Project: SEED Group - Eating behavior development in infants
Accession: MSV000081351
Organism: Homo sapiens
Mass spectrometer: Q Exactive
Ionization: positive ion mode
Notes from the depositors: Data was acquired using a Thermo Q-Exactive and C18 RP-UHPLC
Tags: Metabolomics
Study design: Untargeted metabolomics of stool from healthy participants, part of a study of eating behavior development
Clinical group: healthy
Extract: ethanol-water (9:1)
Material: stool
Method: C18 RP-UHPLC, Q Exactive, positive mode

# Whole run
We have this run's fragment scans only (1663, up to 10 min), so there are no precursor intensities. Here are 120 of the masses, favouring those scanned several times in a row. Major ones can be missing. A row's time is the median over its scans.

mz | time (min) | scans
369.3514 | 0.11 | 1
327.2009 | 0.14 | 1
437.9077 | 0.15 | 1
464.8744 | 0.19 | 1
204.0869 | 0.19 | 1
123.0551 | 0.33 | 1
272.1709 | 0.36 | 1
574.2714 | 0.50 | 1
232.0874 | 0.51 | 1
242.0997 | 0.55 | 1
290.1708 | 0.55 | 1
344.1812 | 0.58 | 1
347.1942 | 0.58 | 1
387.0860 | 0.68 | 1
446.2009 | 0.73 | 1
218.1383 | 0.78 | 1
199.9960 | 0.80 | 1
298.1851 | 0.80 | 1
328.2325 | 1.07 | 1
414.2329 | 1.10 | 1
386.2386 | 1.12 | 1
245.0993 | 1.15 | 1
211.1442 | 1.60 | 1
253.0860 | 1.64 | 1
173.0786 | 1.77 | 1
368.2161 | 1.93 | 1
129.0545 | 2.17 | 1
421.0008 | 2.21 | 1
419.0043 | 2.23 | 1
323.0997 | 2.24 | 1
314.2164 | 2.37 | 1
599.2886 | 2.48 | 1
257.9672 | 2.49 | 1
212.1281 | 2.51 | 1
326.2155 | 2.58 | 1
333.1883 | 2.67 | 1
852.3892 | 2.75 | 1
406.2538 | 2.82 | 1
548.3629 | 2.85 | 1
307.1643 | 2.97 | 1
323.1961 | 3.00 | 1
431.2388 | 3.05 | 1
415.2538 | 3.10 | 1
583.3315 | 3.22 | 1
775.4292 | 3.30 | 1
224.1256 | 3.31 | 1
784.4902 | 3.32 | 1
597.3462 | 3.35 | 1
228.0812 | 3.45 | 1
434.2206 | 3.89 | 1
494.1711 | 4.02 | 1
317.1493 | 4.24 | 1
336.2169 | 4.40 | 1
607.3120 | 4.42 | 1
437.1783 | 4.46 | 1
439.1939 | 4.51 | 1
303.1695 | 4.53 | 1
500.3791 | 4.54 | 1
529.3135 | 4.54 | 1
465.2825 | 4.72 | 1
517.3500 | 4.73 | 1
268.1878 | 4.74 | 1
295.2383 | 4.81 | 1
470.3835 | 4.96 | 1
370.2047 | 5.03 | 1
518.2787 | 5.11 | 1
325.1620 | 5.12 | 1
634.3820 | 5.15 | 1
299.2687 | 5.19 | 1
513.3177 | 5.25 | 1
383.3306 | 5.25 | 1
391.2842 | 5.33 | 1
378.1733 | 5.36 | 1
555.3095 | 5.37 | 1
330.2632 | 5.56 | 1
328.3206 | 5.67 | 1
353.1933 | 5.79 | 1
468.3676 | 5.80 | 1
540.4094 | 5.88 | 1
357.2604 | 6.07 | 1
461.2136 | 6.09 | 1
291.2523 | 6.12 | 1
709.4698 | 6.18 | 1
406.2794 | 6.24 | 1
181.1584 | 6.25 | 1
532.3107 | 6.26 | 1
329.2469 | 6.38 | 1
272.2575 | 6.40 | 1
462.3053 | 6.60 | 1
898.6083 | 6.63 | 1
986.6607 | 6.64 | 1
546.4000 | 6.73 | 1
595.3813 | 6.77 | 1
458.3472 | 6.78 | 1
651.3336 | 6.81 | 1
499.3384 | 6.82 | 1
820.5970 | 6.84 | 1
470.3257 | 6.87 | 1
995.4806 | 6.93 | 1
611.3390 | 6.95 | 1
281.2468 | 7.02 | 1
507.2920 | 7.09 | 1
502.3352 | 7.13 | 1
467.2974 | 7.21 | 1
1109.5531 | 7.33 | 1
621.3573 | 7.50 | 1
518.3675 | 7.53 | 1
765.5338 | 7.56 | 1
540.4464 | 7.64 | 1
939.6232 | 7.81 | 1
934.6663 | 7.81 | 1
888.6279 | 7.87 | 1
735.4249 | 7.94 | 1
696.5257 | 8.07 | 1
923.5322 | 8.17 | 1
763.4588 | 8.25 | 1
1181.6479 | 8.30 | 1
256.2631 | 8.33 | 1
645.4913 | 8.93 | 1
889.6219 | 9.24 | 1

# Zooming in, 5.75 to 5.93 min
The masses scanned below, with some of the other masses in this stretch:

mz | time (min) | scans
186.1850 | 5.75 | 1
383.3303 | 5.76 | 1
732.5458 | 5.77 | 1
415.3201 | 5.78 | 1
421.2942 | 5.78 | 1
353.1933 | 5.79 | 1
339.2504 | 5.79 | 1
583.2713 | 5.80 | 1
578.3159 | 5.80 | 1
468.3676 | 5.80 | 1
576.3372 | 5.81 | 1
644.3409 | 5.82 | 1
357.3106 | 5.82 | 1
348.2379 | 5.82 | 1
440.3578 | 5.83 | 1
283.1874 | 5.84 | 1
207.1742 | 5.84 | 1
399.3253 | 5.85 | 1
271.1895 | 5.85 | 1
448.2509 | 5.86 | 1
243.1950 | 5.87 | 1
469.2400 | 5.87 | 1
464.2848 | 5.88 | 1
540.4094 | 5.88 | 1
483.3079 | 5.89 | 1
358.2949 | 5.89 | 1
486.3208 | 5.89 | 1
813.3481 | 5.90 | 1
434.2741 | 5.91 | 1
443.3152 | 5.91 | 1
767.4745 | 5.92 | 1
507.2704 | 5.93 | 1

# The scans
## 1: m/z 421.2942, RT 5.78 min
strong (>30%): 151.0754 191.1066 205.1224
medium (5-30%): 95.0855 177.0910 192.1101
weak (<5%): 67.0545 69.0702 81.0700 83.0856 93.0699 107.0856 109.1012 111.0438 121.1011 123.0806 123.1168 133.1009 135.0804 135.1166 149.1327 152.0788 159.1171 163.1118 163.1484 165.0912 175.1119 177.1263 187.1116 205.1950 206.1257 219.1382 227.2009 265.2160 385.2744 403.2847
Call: Composition C25H41O5+; not identified further.
Peak assignments: 205.1224 C13H17O2+; 191.1066 C12H15O2+; 177.0910 C11H13O2+; 151.0754 C9H11O2+; 95.0855 C7H11+; 81.0700 C6H9+

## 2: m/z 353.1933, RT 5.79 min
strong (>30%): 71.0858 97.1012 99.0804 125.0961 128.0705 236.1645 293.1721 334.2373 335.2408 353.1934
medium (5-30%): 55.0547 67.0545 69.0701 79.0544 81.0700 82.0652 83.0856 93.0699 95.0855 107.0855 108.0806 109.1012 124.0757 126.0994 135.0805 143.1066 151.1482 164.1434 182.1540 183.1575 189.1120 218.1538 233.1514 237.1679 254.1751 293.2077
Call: Composition C17H30NaO6+; not identified further. This scan alone may not settle the call.

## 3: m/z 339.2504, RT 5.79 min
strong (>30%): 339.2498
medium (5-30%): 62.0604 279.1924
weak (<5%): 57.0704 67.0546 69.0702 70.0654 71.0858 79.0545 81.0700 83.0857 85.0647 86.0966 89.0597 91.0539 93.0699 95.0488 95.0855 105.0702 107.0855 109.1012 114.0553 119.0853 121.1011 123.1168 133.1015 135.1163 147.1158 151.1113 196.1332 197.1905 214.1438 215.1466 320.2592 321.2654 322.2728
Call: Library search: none. Formula: undetermined. Fragments with one fitting formula: 135.1163 C10H15+, 123.1168 C9H15+, 119.0853 C9H11+, 114.0553 C5H8NO2+, 109.1012 C8H13+, 107.0855 C8H11+, 105.0702 C8H9+, 95.0855 C7H11+, 93.0699 C7H9+, 91.0539 C7H7+, 89.0597 C4H9O2+, 86.0966 C5H12N+, 85.0647 C5H9O+, 83.0857 C6H11+, 81.0700 C6H9+, 79.0545 C6H7+, 71.0858 C5H11+, 70.0654 C4H8N+, 69.0702 C5H9+, 67.0546 C5H7+, 62.0604 C2H8NO+, 57.0704 C4H9+. Often a marker: 89.0597 (polyethylene glycol unit), 86.0966 (leucine or isoleucine immonium), 70.0654 (proline immonium); isomers are possible.

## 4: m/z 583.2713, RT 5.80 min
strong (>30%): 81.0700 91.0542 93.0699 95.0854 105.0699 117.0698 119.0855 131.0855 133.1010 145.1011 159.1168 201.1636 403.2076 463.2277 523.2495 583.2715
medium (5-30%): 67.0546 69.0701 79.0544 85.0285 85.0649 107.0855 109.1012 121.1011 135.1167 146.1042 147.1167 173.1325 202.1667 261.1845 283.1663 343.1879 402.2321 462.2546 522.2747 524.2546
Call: Ion C27H44NaO12+, likely [M+Na]+ of C27H44O12; structure open. Another ion of the same compound would help confirm this.
Peak assignments: 583.2715 precursor; 523.2495 C25H40NaO10+ loss of C2H4O2; 403.2076 C21H32NaO6+; 343.1879 C19H28NaO4+; 283.1663 C17H24NaO2+; 261.1845 C17H25O2+; 201.1636 C15H21+; 173.1325 C13H17+; 159.1168 C12H15+; 147.1167 C11H15+; 145.1011 C11H13+; 135.1167 C10H15+; 131.0855 C10H11+; 119.0855 C9H11+; 117.0698 C9H9+; 109.1012 C8H13+; 107.0855 C8H11+; 105.0699 C8H9+; 95.0854 C7H11+; 93.0699 C7H9+; 91.0542 C7H7+; 85.0649 C5H9O+; 85.0285 C4H5O2+; 81.0700 C6H9+; 79.0544 C6H7+; 69.0701 C5H9+; 67.0546 C5H7+

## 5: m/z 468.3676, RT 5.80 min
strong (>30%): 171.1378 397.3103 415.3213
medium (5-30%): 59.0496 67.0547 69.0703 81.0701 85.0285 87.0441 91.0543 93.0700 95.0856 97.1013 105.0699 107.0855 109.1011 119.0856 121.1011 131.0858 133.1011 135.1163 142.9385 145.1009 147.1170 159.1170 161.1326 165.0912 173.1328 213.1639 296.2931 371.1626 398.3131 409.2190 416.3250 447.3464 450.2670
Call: Likely trihydroxycholestanoic acid, CC(CCCC(C)C1CCC2C3C(O)CC4CC(O)CCC4(C)C3CC(O)C12C)C(=O)O or a close isomer (C27H46O5, [M+NH4]+). Class: Steroids and steroid derivatives.
Candidates for C27H46O5 [M+NH4]+, with the chance of each: 11% trihydroxycholestanoic acid, CC(CCCC(C)C1CCC2C3C(O)CC4CC(O)CCC4(C)C3CC(O)C12C)C(=O)O; 4% CCCC1C(O)C2C(CC(O)C3(C)C(C(C)CCC(=O)O)CCC23)C2(C)CCC(O)CC12; 3% CCC1C(O)C2C(CC(O)C3(C)C(C(C)CC(C)C(=O)O)CCC23)C2(C)CCC(O)CC12; 82% something else
Peak assignments: 415.3213 C27H43O3+ loss of 2 H2O + NH3; 397.3103 C27H41O2+; 213.1639 C16H21+; 173.1328 C13H17+; 171.1378 C10H19O2+; 165.0912 C10H13O2+; 161.1326 C12H17+; 159.1170 C12H15+; 147.1170 C11H15+; 145.1009 C11H13+; 135.1163 C10H15+; 131.0858 C10H11+; 119.0856 C9H11+; 109.1011 C8H13+; 107.0855 C8H11+; 105.0699 C8H9+; 97.1013 C7H13+; 95.0856 C7H11+; 93.0700 C7H9+; 91.0543 C7H7+; 87.0441 C4H7O2+; 85.0285 C4H5O2+; 81.0701 C6H9+; 69.0703 C5H9+; 67.0547 C5H7+; 59.0496 C3H7O+

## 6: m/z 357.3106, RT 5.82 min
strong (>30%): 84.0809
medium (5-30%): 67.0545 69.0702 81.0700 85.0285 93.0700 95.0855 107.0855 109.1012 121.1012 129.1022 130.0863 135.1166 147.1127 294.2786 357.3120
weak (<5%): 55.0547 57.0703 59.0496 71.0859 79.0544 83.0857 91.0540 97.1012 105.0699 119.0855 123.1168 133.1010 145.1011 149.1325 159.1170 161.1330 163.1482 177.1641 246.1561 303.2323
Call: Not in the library, but it fragments like FA 20:4 amide of lysine offset by -76.0313 = -C6H4. (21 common, 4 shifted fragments) Likely C20H40N2O3, observed as [M+H]+. Treat the relationship as a lead only.
Peak assignments: 357.3120 precursor; 161.1330 C12H17+; 159.1170 C12H15+; 147.1127 C6H15N2O2+; 145.1011 C11H13+; 135.1166 C10H15+; 130.0863 C6H12NO2+; 129.1022 C6H13N2O+; 123.1168 C9H15+; 119.0855 C9H11+; 109.1012 C8H13+; 107.0855 C8H11+; 105.0699 C8H9+; 95.0855 C7H11+; 93.0700 C7H9+; 91.0540 C7H7+; 84.0809 C5H10N+; 83.0857 C6H11+; 81.0700 C6H9+; 79.0544 C6H7+; 71.0859 C5H11+; 69.0702 C5H9+; 67.0545 C5H7+; 59.0496 C3H7O+; 57.0703 C4H9+; 55.0547 C4H7+

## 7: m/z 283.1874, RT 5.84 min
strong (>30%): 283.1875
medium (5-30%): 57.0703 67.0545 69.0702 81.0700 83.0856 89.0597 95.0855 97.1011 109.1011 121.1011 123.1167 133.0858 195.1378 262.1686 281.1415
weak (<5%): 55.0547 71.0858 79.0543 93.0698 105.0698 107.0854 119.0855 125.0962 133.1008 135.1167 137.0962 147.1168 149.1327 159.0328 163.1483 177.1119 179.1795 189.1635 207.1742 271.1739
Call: Ion C14H28NaO4+, likely [M+Na]+ of C14H28O4; structure open.
Peak assignments: 283.1875 precursor; 207.1742 C14H23O+; 195.1378 C12H19O2+; 189.1635 C14H21+; 179.1795 C13H23+; 163.1483 C12H19+; 149.1327 C11H17+; 147.1168 C11H15+; 137.0962 C9H13O+; 135.1167 C10H15+; 125.0962 C8H13O+; 123.1167 C9H15+; 119.0855 C9H11+; 109.1011 C8H13+; 107.0854 C8H11+; 105.0698 C8H9+; 97.1011 C7H13+; 95.0855 C7H11+; 93.0698 C7H9+; 83.0856 C6H11+; 81.0700 C6H9+; 79.0543 C6H7+; 71.0858 C5H11+; 69.0702 C5H9+; 67.0545 C5H7+; 57.0703 C4H9+; 55.0547 C4H7+

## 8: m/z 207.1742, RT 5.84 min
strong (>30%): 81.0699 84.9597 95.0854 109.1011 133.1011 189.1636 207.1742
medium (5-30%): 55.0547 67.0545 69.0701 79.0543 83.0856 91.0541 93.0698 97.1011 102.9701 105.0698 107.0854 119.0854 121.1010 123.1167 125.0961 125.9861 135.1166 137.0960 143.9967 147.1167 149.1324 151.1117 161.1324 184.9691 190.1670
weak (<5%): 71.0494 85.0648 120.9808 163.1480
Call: Ion C14H23O+, likely [M+H]+ of C14H22O; structure open.
Peak assignments: 207.1742 precursor; 189.1636 C14H21+ loss of H2O; 163.1480 C12H19+ loss of C2H4O; 161.1324 C12H17+ loss of C2H6O; 151.1117 C10H15O+ loss of C4H8; 149.1324 C11H17+ loss of C3H6O; 147.1167 C11H15+ loss of C3H8O; 137.0960 C9H13O+ loss of C5H10; 135.1166 C10H15+ loss of C4H8O; 125.0961 C8H13O+ loss of C6H10; 123.1167 C9H15+ loss of C5H8O; 119.0854 C9H11+ loss of C5H12O; 109.1011 C8H13+ loss of C6H10O; 107.0854 C8H11+; 105.0698 C8H9+; 97.1011 C7H13+; 95.0854 C7H11+; 93.0698 C7H9+; 91.0541 C7H7+; 85.0648 C5H9O+; 83.0856 C6H11+; 81.0699 C6H9+; 79.0543 C6H7+; 71.0494 C4H7O+; 69.0701 C5H9+; 67.0545 C5H7+; 55.0547 C4H7+

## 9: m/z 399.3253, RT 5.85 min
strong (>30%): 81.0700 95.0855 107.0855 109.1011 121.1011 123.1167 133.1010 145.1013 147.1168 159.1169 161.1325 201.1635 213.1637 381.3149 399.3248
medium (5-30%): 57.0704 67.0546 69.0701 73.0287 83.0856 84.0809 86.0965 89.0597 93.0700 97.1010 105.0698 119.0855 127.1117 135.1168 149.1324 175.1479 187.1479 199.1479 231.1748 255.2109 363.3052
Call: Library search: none. Formula: undetermined. Neutral losses: H2O to 381.3149, 2 H2O to 363.3052. Fragments with one fitting formula: 161.1325 C12H17+, 159.1169 C12H15+, 149.1324 C11H17+, 147.1168 C11H15+, 145.1013 C11H13+, 135.1168 C10H15+, 127.1117 C8H15O+, 123.1167 C9H15+, 119.0855 C9H11+, 109.1011 C8H13+, 107.0855 C8H11+, 105.0698 C8H9+, 97.1010 C7H13+, 95.0855 C7H11+, 93.0700 C7H9+, 89.0597 C4H9O2+, 86.0965 C5H12N+, 84.0809 C5H10N+, 83.0856 C6H11+, 81.0700 C6H9+, 73.0287 C3H5O2+, 69.0701 C5H9+, 67.0546 C5H7+, 57.0704 C4H9+. Often a marker: 89.0597 (polyethylene glycol unit), 86.0965 (leucine or isoleucine immonium), 84.0809 (lysine or pipecolate immonium); isomers are possible.

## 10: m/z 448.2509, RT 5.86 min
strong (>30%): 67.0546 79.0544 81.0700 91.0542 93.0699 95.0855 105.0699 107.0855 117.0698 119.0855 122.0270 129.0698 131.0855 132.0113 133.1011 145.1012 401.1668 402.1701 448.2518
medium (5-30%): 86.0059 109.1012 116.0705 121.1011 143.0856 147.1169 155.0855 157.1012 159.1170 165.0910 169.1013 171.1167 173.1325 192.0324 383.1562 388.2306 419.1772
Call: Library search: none. Formula: undetermined. Neutral losses: C2H4O2 to 388.2306. Fragments with one fitting formula: 173.1325 C13H17+, 171.1167 C13H15+, 169.1013 C13H13+, 159.1170 C12H15+, 157.1012 C12H13+, 155.0855 C12H11+, 147.1169 C11H15+, 145.1012 C11H13+, 143.0856 C11H11+, 131.0855 C10H11+, 129.0698 C10H9+, 119.0855 C9H11+, 117.0698 C9H9+, 116.0705 C5H10NO2+, 109.1012 C8H13+, 107.0855 C8H11+, 105.0699 C8H9+, 95.0855 C7H11+, 93.0699 C7H9+, 91.0542 C7H7+, 81.0700 C6H9+, 79.0544 C6H7+, 67.0546 C5H7+. Often a marker: 91.0542 (benzyl or tropylium); isomers are possible.

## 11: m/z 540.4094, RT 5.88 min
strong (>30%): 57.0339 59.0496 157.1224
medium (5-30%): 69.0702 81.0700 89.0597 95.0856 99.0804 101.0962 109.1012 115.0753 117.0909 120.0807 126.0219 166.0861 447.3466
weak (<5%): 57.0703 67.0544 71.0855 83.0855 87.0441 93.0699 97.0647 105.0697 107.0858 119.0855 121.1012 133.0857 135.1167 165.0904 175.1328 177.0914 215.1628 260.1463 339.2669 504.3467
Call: Ion C27H58NO9+, likely [M+NH4]+ of C27H54O9; structure open. This scan alone may not settle the call.
Candidates for C27H54O9 [M+NH4]+, with the chance of each: 7% C=CCOCC(C)OCC(C)OCC(C)OCC(C)OCC(C)OCC(C)OCC(C)OCC(C)O (in silico); 4% C=CCOC(C)COC(C)COC(C)COC(C)COC(C)COC(C)COC(C)COC(C)CO (in silico); 89% something else
Peak assignments: 177.0914 C11H13O2+; 166.0861 C9H12NO2+; 157.1224 C9H17O2+; 117.0909 C6H13O2+; 115.0753 C6H11O2+; 109.1012 C8H13+; 107.0858 C8H11+; 101.0962 C6H13O+; 99.0804 C6H11O+; 95.0856 C7H11+; 89.0597 C4H9O2+; 87.0441 C4H7O2+; 81.0700 C6H9+; 69.0702 C5H9+; 59.0496 C3H7O+; 57.0339 C3H5O+

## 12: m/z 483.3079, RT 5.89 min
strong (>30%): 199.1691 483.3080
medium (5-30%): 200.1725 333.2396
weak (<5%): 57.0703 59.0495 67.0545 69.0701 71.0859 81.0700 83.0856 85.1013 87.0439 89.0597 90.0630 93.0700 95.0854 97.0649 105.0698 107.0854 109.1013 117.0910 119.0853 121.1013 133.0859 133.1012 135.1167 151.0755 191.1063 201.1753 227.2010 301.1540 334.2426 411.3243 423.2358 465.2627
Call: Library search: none. Formula: undetermined. Fragments with one fitting formula: 95.0854 C7H11+, 89.0597 C4H9O2+, 81.0700 C6H9+, 59.0495 C3H7O+. Often a marker: 89.0597 (polyethylene glycol unit); isomers are possible.

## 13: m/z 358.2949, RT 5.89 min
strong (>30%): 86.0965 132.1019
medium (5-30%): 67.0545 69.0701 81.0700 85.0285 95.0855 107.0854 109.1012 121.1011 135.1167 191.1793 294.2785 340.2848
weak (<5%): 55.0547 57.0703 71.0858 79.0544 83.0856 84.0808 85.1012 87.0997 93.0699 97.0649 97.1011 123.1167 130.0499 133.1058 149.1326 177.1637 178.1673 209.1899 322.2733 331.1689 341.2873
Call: Composition C20H40NO4+; not identified further. Class: Carboxylic acids and derivatives.
Peak assignments: 340.2848 C20H38NO3+ loss of H2O; 294.2785 C19H36NO+ loss of CH2O2 + H2O; 191.1793 C14H23+; 177.1637 C13H21+; 135.1167 C10H15+; 132.1019 C6H14NO2+; 109.1012 C8H13+; 107.0854 C8H11+; 95.0855 C7H11+; 93.0699 C7H9+; 86.0965 C5H12N+; 85.0285 C4H5O2+; 81.0700 C6H9+; 69.0701 C5H9+; 67.0545 C5H7+

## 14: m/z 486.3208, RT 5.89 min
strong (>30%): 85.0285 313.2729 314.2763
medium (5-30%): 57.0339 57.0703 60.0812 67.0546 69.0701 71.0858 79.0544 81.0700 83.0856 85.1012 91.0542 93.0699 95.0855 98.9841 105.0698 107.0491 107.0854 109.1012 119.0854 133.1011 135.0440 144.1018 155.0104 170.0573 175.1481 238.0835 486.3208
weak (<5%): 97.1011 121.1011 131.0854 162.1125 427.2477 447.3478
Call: Tentative composition C29H44NO5+.
Peak assignments: 486.3208 precursor; 427.2477 C26H35O5+ loss of C3H9N; 313.2729 C19H37O3+; 238.0835 C12H14O5+•; 175.1481 C13H19+; 162.1125 C7H16NO3+; 144.1018 C7H14NO2+; 135.0440 C8H7O2+; 131.0854 C10H11+; 119.0854 C9H11+; 109.1012 C8H13+; 107.0854 C8H11+; 107.0491 C7H7O+; 105.0698 C8H9+; 97.1011 C7H13+; 95.0855 C7H11+; 93.0699 C7H9+; 91.0542 C7H7+; 85.1012 C6H13+; 85.0285 C4H5O2+; 83.0856 C6H11+; 81.0700 C6H9+; 79.0544 C6H7+; 71.0858 C5H11+; 69.0701 C5H9+; 67.0546 C5H7+; 60.0812 C3H10N+; 57.0703 C4H9+; 57.0339 C3H5O+

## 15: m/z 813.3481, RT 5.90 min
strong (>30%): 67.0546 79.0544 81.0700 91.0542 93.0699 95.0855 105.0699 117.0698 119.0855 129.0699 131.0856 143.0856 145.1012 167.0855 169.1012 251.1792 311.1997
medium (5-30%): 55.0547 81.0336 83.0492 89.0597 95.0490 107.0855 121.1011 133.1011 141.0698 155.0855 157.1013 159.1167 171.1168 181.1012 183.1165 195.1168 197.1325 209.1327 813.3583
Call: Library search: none. Formula: undetermined. Fragments with one fitting formula: 171.1168 C13H15+, 169.1012 C13H13+, 159.1167 C12H15+, 157.1013 C12H13+, 155.0855 C12H11+, 145.1012 C11H13+, 143.0856 C11H11+, 141.0698 C11H9+, 131.0856 C10H11+, 129.0699 C10H9+, 119.0855 C9H11+, 117.0698 C9H9+, 107.0855 C8H11+, 105.0699 C8H9+, 95.0855 C7H11+, 95.0490 C6H7O+, 93.0699 C7H9+, 91.0542 C7H7+, 89.0597 C4H9O2+, 83.0492 C5H7O+, 81.0700 C6H9+, 81.0336 C5H5O+, 79.0544 C6H7+, 67.0546 C5H7+, 55.0547 C4H7+. Often a marker: 91.0542 (benzyl or tropylium), 89.0597 (polyethylene glycol unit); isomers are possible.

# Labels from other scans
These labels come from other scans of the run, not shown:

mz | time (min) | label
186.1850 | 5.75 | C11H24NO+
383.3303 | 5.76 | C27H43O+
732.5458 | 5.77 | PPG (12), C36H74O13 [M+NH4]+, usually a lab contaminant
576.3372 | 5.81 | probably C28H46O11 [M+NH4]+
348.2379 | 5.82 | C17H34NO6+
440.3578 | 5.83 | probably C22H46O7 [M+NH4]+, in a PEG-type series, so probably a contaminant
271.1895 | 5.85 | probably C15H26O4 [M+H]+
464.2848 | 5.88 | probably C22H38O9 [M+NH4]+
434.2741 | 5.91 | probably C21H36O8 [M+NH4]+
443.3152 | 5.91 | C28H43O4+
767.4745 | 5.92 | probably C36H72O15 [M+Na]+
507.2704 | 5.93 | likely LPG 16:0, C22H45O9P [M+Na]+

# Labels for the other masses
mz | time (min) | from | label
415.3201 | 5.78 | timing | probably [M+H-2H2O]+ of the molecule that gives 468.3676 (likely trihydroxycholestanoic acid or an isomer)
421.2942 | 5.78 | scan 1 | C25H41O5+
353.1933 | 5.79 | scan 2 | probably C17H30NaO6+
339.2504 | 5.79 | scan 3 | not assigned
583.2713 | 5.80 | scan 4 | probably C27H44O12 [M+Na]+
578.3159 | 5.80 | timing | probably [M+NH4]+ of the molecule that gives 583.2713 (C27H44O12)
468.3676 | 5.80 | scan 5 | likely trihydroxycholestanoic acid or an isomer, C27H46O5 [M+NH4]+
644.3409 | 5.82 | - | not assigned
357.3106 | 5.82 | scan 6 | probably C20H40N2O3 [M+H]+
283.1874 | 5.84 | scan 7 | probably C14H28O4 [M+Na]+
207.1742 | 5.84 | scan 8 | probably C14H22O [M+H]+
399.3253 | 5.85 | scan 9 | not assigned
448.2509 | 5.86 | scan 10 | not assigned
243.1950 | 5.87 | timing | probably [M+H-H2O]+ of the molecule that gives 283.1874 (C14H28O4)
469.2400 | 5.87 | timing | probably [M+Na]+ of the molecule that gives 464.2848 (C22H38O9)
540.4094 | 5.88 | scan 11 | probably C27H54O9 [M+NH4]+
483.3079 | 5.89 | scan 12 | not assigned
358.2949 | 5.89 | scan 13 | C20H40NO4+
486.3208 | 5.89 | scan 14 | tentatively C29H44NO5+
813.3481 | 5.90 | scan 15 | not assigned

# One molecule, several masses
- At 5.80 min, 2 masses probably come from one molecule, C27H44O12: 583.2713 [M+Na]+ and 578.3159 [M+NH4]+.
- At 5.80 min, 2 masses probably come from one molecule, likely trihydroxycholestanoic acid or an isomer (C27H46O5): 468.3676 [M+NH4]+ and 415.3201 [M+H-2H2O]+.
- At 5.84 min, 2 masses probably come from one molecule, C14H28O4: 283.1874 [M+Na]+ and 243.1950 [M+H-H2O]+.
- At 5.88 min, 2 masses probably come from one molecule, C22H38O9: 464.2848 [M+NH4]+ and 469.2400 [M+Na]+.